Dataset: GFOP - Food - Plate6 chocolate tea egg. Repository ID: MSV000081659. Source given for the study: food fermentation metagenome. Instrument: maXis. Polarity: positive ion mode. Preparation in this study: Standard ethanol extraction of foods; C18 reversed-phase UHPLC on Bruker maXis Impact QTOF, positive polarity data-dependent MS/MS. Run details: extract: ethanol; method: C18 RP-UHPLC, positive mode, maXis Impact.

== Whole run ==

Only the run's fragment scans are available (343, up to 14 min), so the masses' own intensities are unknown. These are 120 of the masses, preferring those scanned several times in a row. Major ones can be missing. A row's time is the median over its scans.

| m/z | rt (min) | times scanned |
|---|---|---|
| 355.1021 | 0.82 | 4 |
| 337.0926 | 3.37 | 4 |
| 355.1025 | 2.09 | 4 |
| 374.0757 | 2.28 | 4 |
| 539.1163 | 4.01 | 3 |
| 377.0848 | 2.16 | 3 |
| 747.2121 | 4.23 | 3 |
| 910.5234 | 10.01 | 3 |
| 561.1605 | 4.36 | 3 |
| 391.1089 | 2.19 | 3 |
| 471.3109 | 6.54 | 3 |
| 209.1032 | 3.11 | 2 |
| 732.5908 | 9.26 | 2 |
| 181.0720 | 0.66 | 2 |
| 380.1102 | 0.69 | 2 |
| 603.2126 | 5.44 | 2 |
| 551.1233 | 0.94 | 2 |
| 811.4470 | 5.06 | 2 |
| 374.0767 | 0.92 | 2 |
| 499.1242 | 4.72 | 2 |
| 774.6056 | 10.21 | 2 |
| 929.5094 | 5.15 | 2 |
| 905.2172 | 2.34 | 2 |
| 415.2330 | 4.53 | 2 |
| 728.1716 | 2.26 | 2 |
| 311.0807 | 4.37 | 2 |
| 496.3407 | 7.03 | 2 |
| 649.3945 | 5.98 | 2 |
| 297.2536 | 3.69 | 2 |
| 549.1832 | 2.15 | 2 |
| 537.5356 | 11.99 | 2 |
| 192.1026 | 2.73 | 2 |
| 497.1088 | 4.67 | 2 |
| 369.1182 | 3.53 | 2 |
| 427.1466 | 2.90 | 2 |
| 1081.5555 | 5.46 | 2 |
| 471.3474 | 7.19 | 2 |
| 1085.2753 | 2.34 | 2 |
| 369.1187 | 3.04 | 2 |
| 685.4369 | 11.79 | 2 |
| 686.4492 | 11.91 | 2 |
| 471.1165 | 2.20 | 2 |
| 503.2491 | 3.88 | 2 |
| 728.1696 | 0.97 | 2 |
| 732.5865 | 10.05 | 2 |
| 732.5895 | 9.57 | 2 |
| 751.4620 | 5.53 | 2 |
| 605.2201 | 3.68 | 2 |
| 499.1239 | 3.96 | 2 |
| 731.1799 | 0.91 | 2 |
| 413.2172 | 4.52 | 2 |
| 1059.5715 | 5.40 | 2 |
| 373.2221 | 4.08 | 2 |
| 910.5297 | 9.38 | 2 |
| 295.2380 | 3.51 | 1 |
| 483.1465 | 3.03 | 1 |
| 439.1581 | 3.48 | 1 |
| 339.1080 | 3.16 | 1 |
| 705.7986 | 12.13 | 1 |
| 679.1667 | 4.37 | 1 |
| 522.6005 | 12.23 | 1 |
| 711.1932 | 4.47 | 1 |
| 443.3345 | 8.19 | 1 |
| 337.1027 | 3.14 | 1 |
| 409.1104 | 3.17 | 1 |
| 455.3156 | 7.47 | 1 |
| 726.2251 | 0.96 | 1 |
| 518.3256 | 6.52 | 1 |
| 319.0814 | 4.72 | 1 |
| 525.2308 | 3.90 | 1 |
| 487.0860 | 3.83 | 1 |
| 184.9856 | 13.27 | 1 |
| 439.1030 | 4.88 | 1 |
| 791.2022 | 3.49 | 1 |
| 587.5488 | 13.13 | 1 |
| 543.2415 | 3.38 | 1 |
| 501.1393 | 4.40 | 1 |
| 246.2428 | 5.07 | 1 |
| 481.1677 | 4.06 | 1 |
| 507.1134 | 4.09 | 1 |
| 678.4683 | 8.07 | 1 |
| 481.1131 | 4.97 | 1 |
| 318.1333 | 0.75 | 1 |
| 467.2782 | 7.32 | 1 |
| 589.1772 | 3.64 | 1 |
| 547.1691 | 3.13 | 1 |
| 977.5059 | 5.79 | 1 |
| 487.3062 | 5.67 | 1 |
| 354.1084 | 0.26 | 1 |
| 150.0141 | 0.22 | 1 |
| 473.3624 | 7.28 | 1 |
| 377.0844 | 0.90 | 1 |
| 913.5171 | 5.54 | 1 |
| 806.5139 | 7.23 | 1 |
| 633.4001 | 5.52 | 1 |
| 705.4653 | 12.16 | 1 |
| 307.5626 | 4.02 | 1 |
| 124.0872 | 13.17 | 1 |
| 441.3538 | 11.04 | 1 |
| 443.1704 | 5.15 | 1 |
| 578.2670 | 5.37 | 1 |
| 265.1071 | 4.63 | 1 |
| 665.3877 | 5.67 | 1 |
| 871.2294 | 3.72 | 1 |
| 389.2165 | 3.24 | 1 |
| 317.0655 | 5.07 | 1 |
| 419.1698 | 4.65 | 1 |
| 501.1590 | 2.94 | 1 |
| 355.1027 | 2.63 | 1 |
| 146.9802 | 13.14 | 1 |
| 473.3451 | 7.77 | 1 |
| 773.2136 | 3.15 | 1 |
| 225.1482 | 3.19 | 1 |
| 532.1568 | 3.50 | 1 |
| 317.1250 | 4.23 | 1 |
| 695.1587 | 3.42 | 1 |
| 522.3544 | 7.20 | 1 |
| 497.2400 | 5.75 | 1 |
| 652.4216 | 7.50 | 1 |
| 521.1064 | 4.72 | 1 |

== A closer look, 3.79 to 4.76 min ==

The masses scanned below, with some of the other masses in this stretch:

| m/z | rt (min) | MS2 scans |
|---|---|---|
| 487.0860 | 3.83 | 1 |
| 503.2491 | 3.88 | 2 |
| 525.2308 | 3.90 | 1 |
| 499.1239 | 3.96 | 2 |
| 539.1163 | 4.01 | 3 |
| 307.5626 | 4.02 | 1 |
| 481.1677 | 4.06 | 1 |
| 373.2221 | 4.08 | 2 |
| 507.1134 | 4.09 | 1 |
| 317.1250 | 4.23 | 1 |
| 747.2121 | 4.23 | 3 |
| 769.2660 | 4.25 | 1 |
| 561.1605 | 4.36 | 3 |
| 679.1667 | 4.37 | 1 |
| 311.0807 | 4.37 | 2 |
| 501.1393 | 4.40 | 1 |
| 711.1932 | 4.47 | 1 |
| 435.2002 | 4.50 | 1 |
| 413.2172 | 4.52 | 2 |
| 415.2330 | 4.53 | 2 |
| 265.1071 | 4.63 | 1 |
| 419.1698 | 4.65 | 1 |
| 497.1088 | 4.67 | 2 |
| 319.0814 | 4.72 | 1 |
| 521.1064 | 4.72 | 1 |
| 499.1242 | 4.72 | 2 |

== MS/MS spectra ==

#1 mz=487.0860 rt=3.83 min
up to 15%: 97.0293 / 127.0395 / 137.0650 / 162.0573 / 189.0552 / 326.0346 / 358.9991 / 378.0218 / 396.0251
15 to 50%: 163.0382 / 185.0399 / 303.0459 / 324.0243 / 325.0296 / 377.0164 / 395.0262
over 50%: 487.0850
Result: Composition C21H20NaO12+; not identified further.

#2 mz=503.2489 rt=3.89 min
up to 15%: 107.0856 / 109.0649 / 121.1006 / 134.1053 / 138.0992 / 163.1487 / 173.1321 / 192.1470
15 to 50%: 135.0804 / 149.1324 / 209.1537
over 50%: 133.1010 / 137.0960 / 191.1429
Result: Composition C24H39O11+; not identified further. Likely class: Fatty Acyls.
Peak assignments:
  209.1537 = C13H21O2+
  191.1429 = C13H19O+
  173.1321 = C13H17+
  163.1487 = C12H19+
  149.1324 = C11H17+
  137.0960 = C9H13O+
  135.0804 = C9H11O+
  133.1010 = C10H13+
  121.1006 = C9H13+
  109.0649 = C7H9O+
  107.0856 = C8H11+

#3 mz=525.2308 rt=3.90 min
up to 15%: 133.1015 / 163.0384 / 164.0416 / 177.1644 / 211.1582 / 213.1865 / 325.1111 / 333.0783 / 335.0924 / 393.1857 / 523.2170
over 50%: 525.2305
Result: C24H38NaO11+; most likely C24H38O11 as [M+Na]+. No structure assigned.
Peak assignments:
  525.2305 = C24H38NaO11+ (precursor)
  333.0783 = C11H18NaO10+
  325.1111 = C10H22NaO10+
  177.1644 = C13H21+
  133.1015 = C10H13+
Candidates for C24H38O11 [M+Na]+, with the chance of each:
  Eriojaposide A, CC1=CC(=O)CC(C)(C)C1C=CC(C)OC1OC(COC2OCC(O)C(O)C2O)C(O)C(O)C1O 21%
  CC(=O)C=CC1=C(C)CC(OC2OC(COC3OCC(O)(CO)C3O)C(O)C(O)C2O)CC1(C)C 8%
  3-Oxo-alpha-ionol 9-[apiosyl-(1->6)-glucoside], CC1=CC(=O)CC(C)(C)C1C=CC(C)OC1OC(COC2OCC(O)(CO)C2O)C(O)C(O)C1O 7%
  CC1=CC(=O)CC(C)(C)C1C=CC(C)OC1OC(COC2OC(CO)C(O)C2O)C(O)C(O)C1O 7%
  something else 57%

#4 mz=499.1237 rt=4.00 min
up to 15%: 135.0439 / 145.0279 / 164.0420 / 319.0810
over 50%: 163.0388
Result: [M+H-H2O]+, C25H24O12, O=C(C=Cc1ccc(O)c(O)c1)OC1CC(O)(C(=O)O)CC(OC(=O)C=Cc2ccc(O)c(O)c2)C1O, Isochlorogenic acid A [level 2] Alternative with the same formula: Cynarin (O=C(C=Cc1ccc(O)c(O)c1)OC1CC(OC(=O)C=Cc2ccc(O)c(O)c2)(C(=O)O)CC(O)C1O).
Peak assignments:
  319.0810 = C16H15O7+
  145.0279 = C9H5O2+
  135.0439 = C8H7O2+

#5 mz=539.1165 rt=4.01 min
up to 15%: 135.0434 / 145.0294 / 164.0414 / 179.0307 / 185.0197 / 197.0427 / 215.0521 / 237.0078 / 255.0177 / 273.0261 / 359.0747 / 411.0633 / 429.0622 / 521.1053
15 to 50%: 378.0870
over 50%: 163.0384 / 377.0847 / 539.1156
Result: [M+Na]+ of C25H24O12: Isochlorogenic acid A, O=C(C=Cc1ccc(O)c(O)c1)OC1CC(O)(C(=O)O)CC(OC(=O)C=Cc2ccc(O)c(O)c2)C1O, or an isomer much like it.
Peak assignments:
  539.1156 = C25H24NaO12+ (precursor)
  521.1053 = C25H22NaO11+ (H2O lost)
  429.0622 = C24H13O8+
  377.0847 = C16H18NaO9+
  359.0747 = C16H16NaO8+
  215.0521 = C7H12NaO6+
  197.0427 = C7H10NaO5+
  179.0307 = C7H8NaO4+
  145.0294 = C9H5O2+
  135.0434 = C8H7O2+
Candidates for C25H24O12 [M+Na]+, with the chance of each:
  Isochlorogenic acid A, O=C(C=Cc1ccc(O)c(O)c1)OC1CC(O)(C(=O)O)CC(OC(=O)C=Cc2ccc(O)c(O)c2)C1O 28%
  O=C(C=Cc1ccc(O)c(O)c1)OC1CC(OC(=O)C=Cc2ccc(O)c(O)c2)C(O)C(O)(C(=O)O)C1 12%
  1,4-Dicaffeoylquinic acid, O=C(C=Cc1ccc(O)c(O)c1)OC1C(O)CC(OC(=O)C=Cc2ccc(O)c(O)c2)(C(=O)O)CC1O 9%
  O=C(C=Cc1ccc(O)c(O)c1)OC1CCC(OC(=O)C=Cc2ccc(O)c(O)c2)(C(=O)O)C(O)C1O 6%
  O=C(C=Cc1ccc(O)c(O)c1)OC1CC(O)(C(=O)O)CC(O)C1OC(=O)C=Cc1cccc(O)c1O 5%
  something else 40%

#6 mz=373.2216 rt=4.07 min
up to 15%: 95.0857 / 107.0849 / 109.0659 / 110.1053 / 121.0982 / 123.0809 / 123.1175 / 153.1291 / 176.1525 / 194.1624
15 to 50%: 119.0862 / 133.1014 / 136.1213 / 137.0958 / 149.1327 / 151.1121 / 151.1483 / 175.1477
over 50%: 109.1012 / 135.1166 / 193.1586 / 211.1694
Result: C19H33O7+; most likely C19H32O7 as [M+H]+. No structure assigned. Likely class: Fatty Acyls.
Peak assignments:
  211.1694 = C13H23O2+
  193.1586 = C13H21O+
  175.1477 = C13H19+
  151.1483 = C11H19+
  151.1121 = C10H15O+
  149.1327 = C11H17+
  137.0958 = C9H13O+
  135.1166 = C10H15+
  133.1014 = C10H13+
  123.1175 = C9H15+
  123.0809 = C8H11O+
  119.0862 = C9H11+
  109.1012 = C8H13+
  107.0849 = C8H11+
  95.0857 = C7H11+
Candidates for C19H32O7 [M+H]+, with the chance of each:
  CC1=CC(=O)CC(C)(C)C1CCC(C)OC1OC(CO)C(O)C(O)C1O 12%
  something else 88%

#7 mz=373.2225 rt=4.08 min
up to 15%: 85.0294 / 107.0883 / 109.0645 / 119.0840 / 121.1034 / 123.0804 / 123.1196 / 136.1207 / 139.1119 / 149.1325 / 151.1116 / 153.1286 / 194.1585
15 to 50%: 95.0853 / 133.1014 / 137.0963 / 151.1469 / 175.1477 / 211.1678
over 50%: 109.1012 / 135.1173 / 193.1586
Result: C19H33O7+; most likely C19H32O7 as [M+H]+. No structure assigned. Likely class: Fatty Acyls.
Peak assignments:
  193.1586 = C13H21O+
  175.1477 = C13H19+
  151.1116 = C10H15O+
  149.1325 = C11H17+
  139.1119 = C9H15O+
  137.0963 = C9H13O+
  135.1173 = C10H15+
  133.1014 = C10H13+
  123.0804 = C8H11O+
  109.1012 = C8H13+
  109.0645 = C7H9O+
  95.0853 = C7H11+
Candidates for C19H32O7 [M+H]+, with the chance of each:
  CC1=CC(=O)CC(C)(C)C1CCC(C)OC1OC(CO)C(O)C(O)C1O 12%
  something else 88%

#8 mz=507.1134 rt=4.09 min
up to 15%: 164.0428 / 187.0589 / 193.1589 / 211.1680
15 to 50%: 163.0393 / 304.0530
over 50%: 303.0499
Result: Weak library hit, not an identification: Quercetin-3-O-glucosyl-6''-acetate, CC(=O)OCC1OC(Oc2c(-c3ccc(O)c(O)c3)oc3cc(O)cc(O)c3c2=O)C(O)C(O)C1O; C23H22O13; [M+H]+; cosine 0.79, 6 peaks. Formula: undetermined.

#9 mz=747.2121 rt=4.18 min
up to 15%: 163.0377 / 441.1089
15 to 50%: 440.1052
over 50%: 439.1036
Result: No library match. Formula candidates: C34H36N4NaO14+ 0.08.

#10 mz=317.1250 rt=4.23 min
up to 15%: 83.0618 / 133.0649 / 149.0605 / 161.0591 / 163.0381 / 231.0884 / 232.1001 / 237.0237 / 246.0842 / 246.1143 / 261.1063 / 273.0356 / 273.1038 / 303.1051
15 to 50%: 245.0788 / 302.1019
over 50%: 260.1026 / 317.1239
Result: C15H17N4O4+; most likely C15H16N4O4 as [M+H]+. No structure assigned.
Peak assignments:
  317.1239 = C15H17N4O4+ (precursor)
  302.1019 = C14H14N4O4+•
  260.1026 = C13H14N3O3+ (C2H3NO lost)
  245.0788 = C12H11N3O3+•
  231.0884 = C11H11N4O2+ (C4H6O2 lost)
  161.0591 = C10H9O2+
  149.0605 = C9H9O2+
  133.0649 = C9H9O+
Candidates for C15H16N4O4 [M+H]+, with the chance of each:
  COc1cc(-c2nc3c(c(=O)n(C)c(=O)n3C)n2C)ccc1O (in silico) 14%
  8-(3,5-dimethoxyphenyl)-1,3-dimethyl-7H-purine-2,6-dione, COc1cc(OC)cc(-c2nc3c([nH]2)c(=O)n(C)c(=O)n3C)c1 5%
  8-(2,4-dimethoxyphenyl)-1,3-dimethyl-7H-purine-2,6-dione, COc1ccc(-c2nc3c([nH]2)c(=O)n(C)c(=O)n3C)c(OC)c1 5%
  something else 76%

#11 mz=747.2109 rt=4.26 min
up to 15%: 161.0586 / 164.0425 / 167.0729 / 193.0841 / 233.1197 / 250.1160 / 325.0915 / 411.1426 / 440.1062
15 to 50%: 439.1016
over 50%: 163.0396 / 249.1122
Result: Best ion formula, uncertain: C33H40NaO18+.
Peak assignments:
  325.0915 = C15H17O8+
  249.1122 = C14H17O4+
  193.0841 = C9H14NaO3+

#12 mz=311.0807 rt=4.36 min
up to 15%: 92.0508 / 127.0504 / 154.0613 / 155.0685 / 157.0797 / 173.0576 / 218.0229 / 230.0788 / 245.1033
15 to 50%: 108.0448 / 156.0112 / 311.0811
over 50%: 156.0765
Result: [M+H]+ of C12H14N4O4S, probably Sulfadimethoxine, COc1cc(NS(=O)(=O)c2ccc(N)cc2)nc(OC)n1. Likely class: Benzene and substituted derivatives.
Peak assignments:
  311.0811 = C12H15N4O4S+ (precursor)
  245.1033 = C12H13N4O2+ (H2O2S lost)
  218.0229 = C6H8N3O4S+ (C6H7N lost)
  156.0765 = C6H10N3O2+
  156.0112 = C6H6NO2S+
  154.0613 = C6H8N3O2+
  127.0504 = C5H7N2O2+
  108.0448 = C6H6NO+
Candidates for C12H14N4O4S [M+H]+, with the chance of each:
  Sulfadimethoxine, COc1cc(NS(=O)(=O)c2ccc(N)cc2)nc(OC)n1 79%
  sulphamoprine, COc1cc(OC)nc(NS(=O)(=O)c2ccc(N)cc2)n1 9%
  Sulfadoxine, COc1ncnc(NS(=O)(=O)c2ccc(N)cc2)c1OC 5%
  something else 7%

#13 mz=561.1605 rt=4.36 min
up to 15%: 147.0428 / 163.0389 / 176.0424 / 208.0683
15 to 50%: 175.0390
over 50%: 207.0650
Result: Composition C27H29O13+; not identified further. Likely class: Organooxygen compounds.
Peak assignments:
  207.0650 = C11H11O4+
  175.0390 = C10H7O3+

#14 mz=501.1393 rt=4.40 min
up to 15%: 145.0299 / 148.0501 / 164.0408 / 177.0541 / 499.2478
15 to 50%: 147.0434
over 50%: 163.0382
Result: C25H25O11+; most likely C25H24O11 as [M+H]+. No structure assigned. Likely class: Organooxygen compounds.
Peak assignments:
  177.0541 = C10H9O3+
  147.0434 = C9H7O2+
Candidates for C25H24O11 [M+H]+, with the chance of each:
  O=C(C=Cc1ccc(O)c(O)c1)OC1CC(O)(C(=O)O)CC(O)C1OC(=O)C=Cc1ccc(O)cc1 6%
  O=C(C=Cc1cccc(O)c1)OC1CC(O)(C(=O)O)CC(O)C1OC(=O)C=Cc1ccc(O)c(O)c1 6%
  something else 88%

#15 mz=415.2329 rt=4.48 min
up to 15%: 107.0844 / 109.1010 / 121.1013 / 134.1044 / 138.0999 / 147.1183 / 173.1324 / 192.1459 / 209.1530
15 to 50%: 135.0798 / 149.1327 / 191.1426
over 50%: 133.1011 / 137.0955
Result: C21H35O8+; most likely C21H34O8 as [M+H]+. No structure assigned. A better scan would help confirm this.
Peak assignments:
  209.1530 = C13H21O2+
  191.1426 = C13H19O+
  173.1324 = C13H17+
  149.1327 = C11H17+
  137.0955 = C9H13O+
  135.0798 = C9H11O+
  133.1011 = C10H13+
  121.1013 = C9H13+
  109.1010 = C8H13+

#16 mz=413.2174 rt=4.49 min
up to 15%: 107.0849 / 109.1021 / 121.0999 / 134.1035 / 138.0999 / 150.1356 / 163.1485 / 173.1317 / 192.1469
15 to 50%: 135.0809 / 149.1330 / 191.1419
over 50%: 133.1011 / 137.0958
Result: C21H33O8+; most likely C21H32O8 as [M+H]+. No structure assigned.
Peak assignments:
  173.1317 = C13H17+
  163.1485 = C12H19+
  149.1330 = C11H17+
  137.0958 = C9H13O+
  135.0809 = C9H11O+
  133.1011 = C10H13+
  109.1021 = C8H13+
  107.0849 = C8H11+
Candidates for C21H32O8 [M+H]+, with the chance of each:
  CC(=O)OCC1OC(OC(C)C=CC2C(C)=CC(=O)CC2(C)C)C(O)C(O)C1O 22%
  something else 78%

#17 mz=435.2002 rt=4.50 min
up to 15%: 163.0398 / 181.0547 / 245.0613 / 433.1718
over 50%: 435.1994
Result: Appears at about the same time as scan 16, and together they fit one molecule, C21H32O8, as [M+H]+ there and [M+Na]+ here. The ion is then C21H32NaO8+.

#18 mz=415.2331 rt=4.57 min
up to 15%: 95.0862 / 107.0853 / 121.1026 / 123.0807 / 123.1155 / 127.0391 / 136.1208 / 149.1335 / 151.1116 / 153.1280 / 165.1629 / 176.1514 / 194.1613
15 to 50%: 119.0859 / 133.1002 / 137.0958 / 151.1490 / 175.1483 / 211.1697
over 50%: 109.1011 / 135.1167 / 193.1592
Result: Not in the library, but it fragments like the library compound (CC1=C(CCC(C)OC2OC(CO)C(O)C(O)C2O)C(C)(C)CC(=O)C1) offset by +42.0106 = +C2H2O. (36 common, 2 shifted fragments) That gives C21H34O8 ([M+H]+).
Peak assignments:
  211.1697 = C13H23O2+
  193.1592 = C13H21O+
  175.1483 = C13H19+
  165.1629 = C12H21+
  153.1280 = C10H17O+
  151.1490 = C11H19+
  151.1116 = C10H15O+
  137.0958 = C9H13O+
  135.1167 = C10H15+
  127.0391 = C6H7O3+
  123.0807 = C8H11O+
  119.0859 = C9H11+
  109.1011 = C8H13+
  107.0853 = C8H11+
  95.0862 = C7H11+

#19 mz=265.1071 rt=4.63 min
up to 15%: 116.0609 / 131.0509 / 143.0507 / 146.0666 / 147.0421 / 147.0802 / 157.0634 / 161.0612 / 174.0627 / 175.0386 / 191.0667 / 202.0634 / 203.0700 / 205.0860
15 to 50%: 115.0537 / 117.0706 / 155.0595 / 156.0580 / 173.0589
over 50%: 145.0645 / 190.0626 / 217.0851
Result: Composition C14H17O5+; not identified further.
Peak assignments:
  217.0851 = C13H13O3+ (CH4O2 lost)
  205.0860 = C12H13O3+ (C2H4O2 lost)
  203.0700 = C12H11O3+ (C2H6O2 lost)
  190.0626 = C11H10O3+•
  175.0386 = C10H7O3+ (C4H10O2 lost)
  173.0589 = C11H9O2+ (C3H8O3 lost)
  147.0802 = C10H11O+
  145.0645 = C10H9O+
  117.0706 = C9H9+
  115.0537 = C9H7+
Candidates, with the chance of each:
  COC(=O)C=CC=Cc1cc(OC)c(O)c(OC)c1 as [M+H]+ 6%
  COc1cc(C2OCC3C(O)OCC23)cc(OC)c1O as [M+H-H2O]+ 5%
  something else 89%

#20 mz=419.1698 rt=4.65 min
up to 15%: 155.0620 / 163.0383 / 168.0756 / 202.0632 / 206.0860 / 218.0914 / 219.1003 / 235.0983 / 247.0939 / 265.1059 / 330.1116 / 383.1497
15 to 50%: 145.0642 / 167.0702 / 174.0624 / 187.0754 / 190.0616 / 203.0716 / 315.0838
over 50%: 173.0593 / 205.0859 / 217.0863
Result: Tentatively syringaresinol, COc1cc(C2OCC3C(c4cc(OC)c(O)c(OC)c4)OCC23)cc(OC)c1O (C22H26O8, [M+H]+).
Peak assignments:
  383.1497 = C22H23O6+ (2 H2O lost)
  217.0863 = C13H13O3+
  205.0859 = C12H13O3+
  190.0616 = C11H10O3+•
  187.0754 = C12H11O2+
  173.0593 = C11H9O2+
  167.0702 = C9H11O3+
  145.0642 = C10H9O+
Candidates for C22H26O8 [M+H]+, with the chance of each:
  syringaresinol, COc1cc(C2OCC3C(c4cc(OC)c(O)c(OC)c4)OCC23)cc(OC)c1O 70%
  COc1cc(O)cc(OC)c1C1OCC2C(c3c(OC)cc(O)cc3OC)OCC12 5%
  something else 25%

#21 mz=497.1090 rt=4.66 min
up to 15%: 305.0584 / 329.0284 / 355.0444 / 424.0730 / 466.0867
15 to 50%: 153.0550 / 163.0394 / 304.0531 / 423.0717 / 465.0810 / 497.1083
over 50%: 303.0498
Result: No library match. Formula: undetermined. Low-mass fragments fit 153.0550 C8H9O3+.

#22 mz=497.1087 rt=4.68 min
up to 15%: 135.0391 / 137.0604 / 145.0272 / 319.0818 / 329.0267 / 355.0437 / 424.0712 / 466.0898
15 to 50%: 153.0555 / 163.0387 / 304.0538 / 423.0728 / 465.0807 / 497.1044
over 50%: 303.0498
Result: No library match. Formula: undetermined.

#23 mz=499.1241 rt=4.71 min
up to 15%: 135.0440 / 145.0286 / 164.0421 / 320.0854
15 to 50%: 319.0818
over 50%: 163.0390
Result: C25H24O12, seen as [M+H-H2O]+. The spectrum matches Isochlorogenic acid A, O=C(C=Cc1ccc(O)c(O)c1)OC1CC(O)(C(=O)O)CC(OC(=O)C=Cc2ccc(O)c(O)c2)C1O (MSI level 2). The isomer Cynarin (O=C(C=Cc1ccc(O)c(O)c1)OC1CC(OC(=O)C=Cc2ccc(O)c(O)c2)(C(=O)O)CC(O)C1O) fits about as well.
Peak assignments:
  319.0818 = C16H15O7+
  145.0286 = C9H5O2+
  135.0440 = C8H7O2+

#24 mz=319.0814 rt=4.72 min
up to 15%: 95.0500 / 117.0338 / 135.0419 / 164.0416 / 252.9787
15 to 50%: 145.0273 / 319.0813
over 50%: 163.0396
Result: Composition C16H15O7+; not identified further.
Peak assignments:
  319.0813 = C16H15O7+ (precursor)
  117.0338 = C8H5O+
  95.0500 = C6H7O+

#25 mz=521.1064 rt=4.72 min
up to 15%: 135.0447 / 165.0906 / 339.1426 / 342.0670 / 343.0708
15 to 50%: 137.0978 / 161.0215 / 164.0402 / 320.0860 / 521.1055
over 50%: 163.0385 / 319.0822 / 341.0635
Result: C25H22NaO11+; most likely C25H22O11 as [M+Na]+. No structure assigned. Likely class: Cinnamic acids and derivatives.
Peak assignments:
  521.1055 = C25H22NaO11+ (precursor)
  341.0635 = C16H14NaO7+
  319.0822 = C16H15O7+
  165.0906 = C10H13O2+
  161.0215 = C7H6NaO3+
  135.0447 = C8H7O2+
Candidates for C25H22O11 [M+Na]+, with the chance of each:
  O=C(C=Cc1ccc(O)c(O)c1)OC1C=C(C(=O)O)CC(OC(=O)C=Cc2ccc(O)c(O)c2)C1O 21%
  3,4-Dicaffeoyl-1,5-quinolactone, O=C(C=Cc1ccc(O)c(O)c1)OC1CC2(O)CC(OC2=O)C1OC(=O)C=Cc1ccc(O)c(O)c1 5%
  O=C(C=Cc1ccc(O)c(O)c1)OC1CC(C(=O)O)=CC(O)C1OC(=O)C=Cc1ccc(O)c(O)c1 (in silico) 5%
  O=C(C=Cc1ccc(O)c(O)c1)OC1C=CC(O)(C(=O)O)CC1OC(=O)C=Cc1ccc(O)c(O)c1 4%
  something else 65%

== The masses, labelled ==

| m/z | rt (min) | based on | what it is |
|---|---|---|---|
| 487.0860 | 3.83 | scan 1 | probably C21H20NaO12+ |
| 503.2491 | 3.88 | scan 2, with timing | probably [M+H]+ of the molecule that gives 525.2308 (C24H38O11) |
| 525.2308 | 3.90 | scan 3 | probably C24H38O11 [M+Na]+ |
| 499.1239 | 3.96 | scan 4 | putatively Isochlorogenic acid A or an isomer, C25H24O12 [M+H-H2O]+ |
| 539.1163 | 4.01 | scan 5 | Isochlorogenic acid A or an isomer, C25H24O12 [M+Na]+ |
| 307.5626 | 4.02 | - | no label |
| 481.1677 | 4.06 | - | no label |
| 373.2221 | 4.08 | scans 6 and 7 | probably C19H32O7 [M+H]+ |
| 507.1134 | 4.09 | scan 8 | no label |
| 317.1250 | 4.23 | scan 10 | probably C15H16N4O4 [M+H]+ |
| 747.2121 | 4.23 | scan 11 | tentatively C33H40NaO18+ |
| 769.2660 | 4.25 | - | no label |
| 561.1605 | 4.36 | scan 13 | C27H29O13+ |
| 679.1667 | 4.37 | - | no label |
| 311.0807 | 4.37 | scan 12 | likely Sulfadimethoxine, C12H14N4O4S [M+H]+, often an added standard |
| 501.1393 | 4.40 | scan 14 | probably C25H24O11 [M+H]+ |
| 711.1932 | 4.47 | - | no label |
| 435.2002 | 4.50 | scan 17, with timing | probably [M+Na]+ of the molecule that gives 413.2172 (C21H32O8) |
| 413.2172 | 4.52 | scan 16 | probably C21H32O8 [M+H]+ |
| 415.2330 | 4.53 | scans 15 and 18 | probably C21H34O8 [M+H]+ |
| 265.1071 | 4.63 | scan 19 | C14H17O5+ |
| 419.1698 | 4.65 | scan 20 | tentatively syringaresinol, C22H26O8 [M+H]+ |
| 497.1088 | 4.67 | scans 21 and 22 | no label |
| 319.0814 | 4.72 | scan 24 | C16H15O7+ |
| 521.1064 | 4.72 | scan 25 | probably C25H22O11 [M+Na]+ |
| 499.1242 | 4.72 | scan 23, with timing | putatively Isochlorogenic acid A or an isomer, C25H24O12 [M+H-H2O]+, though it may just be [M+H]+ of the molecule that gives 521.1064 (C25H22O11) |

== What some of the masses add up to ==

- At 3.90 min, 2 masses probably come from one molecule, C24H38O11: 525.2308 [M+Na]+ and 503.2491 [M+H]+.
- At 4.52 min, 2 masses probably come from one molecule, C21H32O8: 413.2172 [M+H]+ and 435.2002 [M+Na]+.